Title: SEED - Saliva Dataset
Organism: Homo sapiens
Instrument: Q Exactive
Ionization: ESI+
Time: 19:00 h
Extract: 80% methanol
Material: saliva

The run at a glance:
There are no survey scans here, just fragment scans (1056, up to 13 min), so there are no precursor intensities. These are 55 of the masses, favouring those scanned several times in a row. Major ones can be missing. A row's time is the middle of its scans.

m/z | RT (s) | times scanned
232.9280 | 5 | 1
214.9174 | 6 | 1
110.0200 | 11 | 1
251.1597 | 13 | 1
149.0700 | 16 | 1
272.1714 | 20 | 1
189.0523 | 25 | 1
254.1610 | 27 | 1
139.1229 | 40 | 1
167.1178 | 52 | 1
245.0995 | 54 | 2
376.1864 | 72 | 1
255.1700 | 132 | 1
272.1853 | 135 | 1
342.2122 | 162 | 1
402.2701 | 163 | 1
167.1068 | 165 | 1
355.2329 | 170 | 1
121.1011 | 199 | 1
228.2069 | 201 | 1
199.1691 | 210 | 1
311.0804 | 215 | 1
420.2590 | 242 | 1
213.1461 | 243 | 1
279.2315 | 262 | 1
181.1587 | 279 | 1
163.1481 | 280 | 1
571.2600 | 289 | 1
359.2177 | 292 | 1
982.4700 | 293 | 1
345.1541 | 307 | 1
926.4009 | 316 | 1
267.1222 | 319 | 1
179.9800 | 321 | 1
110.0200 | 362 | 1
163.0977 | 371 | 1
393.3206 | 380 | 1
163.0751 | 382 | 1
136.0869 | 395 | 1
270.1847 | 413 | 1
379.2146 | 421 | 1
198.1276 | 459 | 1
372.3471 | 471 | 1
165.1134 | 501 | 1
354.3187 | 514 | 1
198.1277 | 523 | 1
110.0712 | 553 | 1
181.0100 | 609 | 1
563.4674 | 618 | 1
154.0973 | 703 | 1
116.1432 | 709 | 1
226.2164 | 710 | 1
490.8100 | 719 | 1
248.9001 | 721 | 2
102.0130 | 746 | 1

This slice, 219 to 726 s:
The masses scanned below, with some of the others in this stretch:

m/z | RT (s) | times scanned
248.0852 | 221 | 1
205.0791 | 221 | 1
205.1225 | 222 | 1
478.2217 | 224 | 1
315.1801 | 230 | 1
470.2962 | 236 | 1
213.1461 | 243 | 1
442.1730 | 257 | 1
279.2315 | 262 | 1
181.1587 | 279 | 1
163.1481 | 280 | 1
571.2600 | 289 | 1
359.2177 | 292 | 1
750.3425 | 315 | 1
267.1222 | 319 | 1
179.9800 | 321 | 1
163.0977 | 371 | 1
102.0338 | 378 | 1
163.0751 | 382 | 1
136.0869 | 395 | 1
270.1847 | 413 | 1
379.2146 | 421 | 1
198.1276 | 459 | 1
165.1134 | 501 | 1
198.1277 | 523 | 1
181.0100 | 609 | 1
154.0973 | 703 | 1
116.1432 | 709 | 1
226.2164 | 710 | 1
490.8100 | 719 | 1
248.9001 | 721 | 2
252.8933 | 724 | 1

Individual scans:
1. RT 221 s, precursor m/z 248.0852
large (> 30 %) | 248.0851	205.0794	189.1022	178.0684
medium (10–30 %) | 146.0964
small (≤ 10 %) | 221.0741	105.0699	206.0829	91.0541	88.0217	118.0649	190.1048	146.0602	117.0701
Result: The ion is C12H14N3OS+. (p = 0.96).
Peak formulas, by exact mass: m/z 248.0851 C12H14N3OS+ precursor; m/z 221.0741 C11H13N2OS+ (loss of HCN); m/z 205.0794 C11H13N2S+ (loss of HNCO); m/z 189.1022 C11H13N2O+ (loss of CHNS); m/z 178.0684 C10H12NS+ (loss of C2H2N2O); m/z 146.0964 C10H12N+ (loss of C2H2N2OS)

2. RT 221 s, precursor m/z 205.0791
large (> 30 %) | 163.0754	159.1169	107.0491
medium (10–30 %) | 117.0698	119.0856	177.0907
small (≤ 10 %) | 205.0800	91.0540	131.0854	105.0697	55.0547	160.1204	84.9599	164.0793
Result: Small ions: 119.0856 C9H11+, 117.0698 C9H9+.

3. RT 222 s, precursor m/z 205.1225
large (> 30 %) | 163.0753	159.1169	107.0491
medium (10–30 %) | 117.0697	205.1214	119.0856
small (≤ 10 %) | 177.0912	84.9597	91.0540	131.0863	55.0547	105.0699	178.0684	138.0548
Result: The ion is C13H17O2+. (p = 1.00). Class: Phenylpropanoic acids.
Peak formulas, by exact mass: m/z 205.1214 C13H17O2+ precursor; m/z 177.0912 C11H13O2+ (loss of C2H4); m/z 163.0753 C10H11O2+ (loss of C3H6); m/z 159.1169 C12H15+ (loss of CH2O2); m/z 119.0856 C9H11+ (loss of C4H6O2); m/z 117.0697 C9H9+ (loss of C4H8O2); m/z 107.0491 C7H7O+ (loss of C6H10O); m/z 91.0540 C7H7+ (loss of C6H10O2)

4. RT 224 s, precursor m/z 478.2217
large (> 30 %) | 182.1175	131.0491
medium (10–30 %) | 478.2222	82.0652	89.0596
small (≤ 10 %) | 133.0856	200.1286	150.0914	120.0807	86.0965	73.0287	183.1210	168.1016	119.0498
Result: The ion is C28H32NO6+. (p = 0.96).
Peak formulas, by exact mass: m/z 478.2222 C28H32NO6+ precursor; m/z 200.1286 C10H18NO3+; m/z 182.1175 C10H16NO2+; m/z 150.0914 C9H12NO+; m/z 131.0491 C9H7O+; m/z 82.0652 C5H8N+

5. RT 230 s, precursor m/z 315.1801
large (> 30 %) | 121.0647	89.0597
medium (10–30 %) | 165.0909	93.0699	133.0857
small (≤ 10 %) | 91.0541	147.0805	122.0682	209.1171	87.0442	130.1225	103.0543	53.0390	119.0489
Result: The ion is C16H27O6+. (p = 1.00). Class: Phenol ethers.
Peak formulas, by exact mass: m/z 165.0909 C10H13O2+ (loss of C6H14O4); m/z 147.0805 C10H11O+; m/z 133.0857 C6H13O3+ (loss of C10H14O3); m/z 121.0647 C8H9O+ (loss of C8H18O5); m/z 93.0699 C7H9+; m/z 91.0541 C7H7+; m/z 89.0597 C4H9O2+

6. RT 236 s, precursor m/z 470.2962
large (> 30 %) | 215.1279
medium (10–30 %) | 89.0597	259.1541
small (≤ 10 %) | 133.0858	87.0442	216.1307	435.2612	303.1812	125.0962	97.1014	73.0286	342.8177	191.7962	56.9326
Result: Ion C21H44NO10+, likely [M+NH4]+ of C21H40O10; structure open. (p = 0.96).
Peak formulas, by exact mass: m/z 215.1279 C11H19O4+; m/z 133.0858 C6H13O3+; m/z 89.0597 C4H9O2+; m/z 87.0442 C4H7O2+
Chance of each structure for C21H40O10 [M+NH4]+: O=C(O)CCCCCCCC(=O)OCCOCCOCCOCCOCCOCCO (in silico): 0.21; none of these: 0.79

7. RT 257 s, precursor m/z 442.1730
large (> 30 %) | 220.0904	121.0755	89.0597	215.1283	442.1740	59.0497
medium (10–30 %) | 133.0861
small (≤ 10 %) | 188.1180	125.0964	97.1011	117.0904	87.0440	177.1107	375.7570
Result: Small ions: 133.0861 C6H13O3+, 125.0964 C8H13O+, 121.0755 C7H9N2+, 97.1011 C7H13+, 89.0597 C4H9O2+, 87.0440 C4H7O2+, 59.0497 C3H7O+.

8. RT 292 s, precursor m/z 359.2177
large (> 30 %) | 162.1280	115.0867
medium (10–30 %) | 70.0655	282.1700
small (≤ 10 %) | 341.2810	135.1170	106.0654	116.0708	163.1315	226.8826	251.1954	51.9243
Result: Ion C17H31N2O6+, likely [M+NH4]+ of C17H27NO6; structure open. This ion alone may not settle the call. (p = 0.80).
Peak formulas, by exact mass: m/z 282.1700 C15H24NO4+ (loss of C2H7NO2); m/z 162.1280 C11H16N+ (loss of C6H15NO6); m/z 135.1170 C10H15+; m/z 115.0867 C5H11N2O+; m/z 106.0654 C7H8N+; m/z 70.0655 C4H8N+

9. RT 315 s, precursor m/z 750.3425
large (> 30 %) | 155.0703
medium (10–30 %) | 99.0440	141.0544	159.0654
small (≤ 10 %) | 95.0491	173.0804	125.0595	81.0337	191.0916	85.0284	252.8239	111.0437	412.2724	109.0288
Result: Small ions: 155.0703 C8H11O3+, 99.0440 C5H7O2+, 95.0491 C6H7O+, 85.0284 C4H5O2+, 81.0337 C5H5O+. Candidate ion formulas, none certain: C48H48NO7+ 0.42.

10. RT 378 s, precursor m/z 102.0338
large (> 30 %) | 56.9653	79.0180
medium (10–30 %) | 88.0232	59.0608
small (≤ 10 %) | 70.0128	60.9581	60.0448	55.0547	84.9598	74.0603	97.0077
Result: Not annotated.

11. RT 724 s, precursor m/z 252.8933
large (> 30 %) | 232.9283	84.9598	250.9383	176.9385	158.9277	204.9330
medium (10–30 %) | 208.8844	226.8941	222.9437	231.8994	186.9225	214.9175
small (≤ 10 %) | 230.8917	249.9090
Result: Reads as inorganic or metal-containing ion. (p = 0.80)

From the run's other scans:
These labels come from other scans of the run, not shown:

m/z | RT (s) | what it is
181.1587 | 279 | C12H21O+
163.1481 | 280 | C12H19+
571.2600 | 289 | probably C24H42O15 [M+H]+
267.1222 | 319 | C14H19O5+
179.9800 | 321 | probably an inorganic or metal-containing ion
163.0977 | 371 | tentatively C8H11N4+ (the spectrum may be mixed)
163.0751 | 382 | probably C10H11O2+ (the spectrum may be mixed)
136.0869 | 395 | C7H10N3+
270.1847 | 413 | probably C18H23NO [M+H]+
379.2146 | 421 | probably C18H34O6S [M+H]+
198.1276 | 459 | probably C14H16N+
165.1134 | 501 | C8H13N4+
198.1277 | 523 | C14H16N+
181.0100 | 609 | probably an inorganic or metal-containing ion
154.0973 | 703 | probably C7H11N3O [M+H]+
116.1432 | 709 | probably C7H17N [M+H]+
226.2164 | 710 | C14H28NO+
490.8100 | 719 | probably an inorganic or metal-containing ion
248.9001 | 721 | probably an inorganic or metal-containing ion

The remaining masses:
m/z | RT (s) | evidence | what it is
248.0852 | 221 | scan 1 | C12H14N3OS+
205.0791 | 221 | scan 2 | not assigned
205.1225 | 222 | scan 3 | C13H17O2+
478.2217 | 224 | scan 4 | C28H32NO6+
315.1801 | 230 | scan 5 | C16H27O6+
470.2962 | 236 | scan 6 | probably C21H40O10 [M+NH4]+
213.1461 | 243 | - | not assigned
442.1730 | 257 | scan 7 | not assigned
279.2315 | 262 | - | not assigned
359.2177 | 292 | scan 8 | probably C17H27NO6 [M+NH4]+
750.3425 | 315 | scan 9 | not assigned
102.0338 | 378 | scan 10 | not assigned
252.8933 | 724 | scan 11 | probably an inorganic or metal-containing ion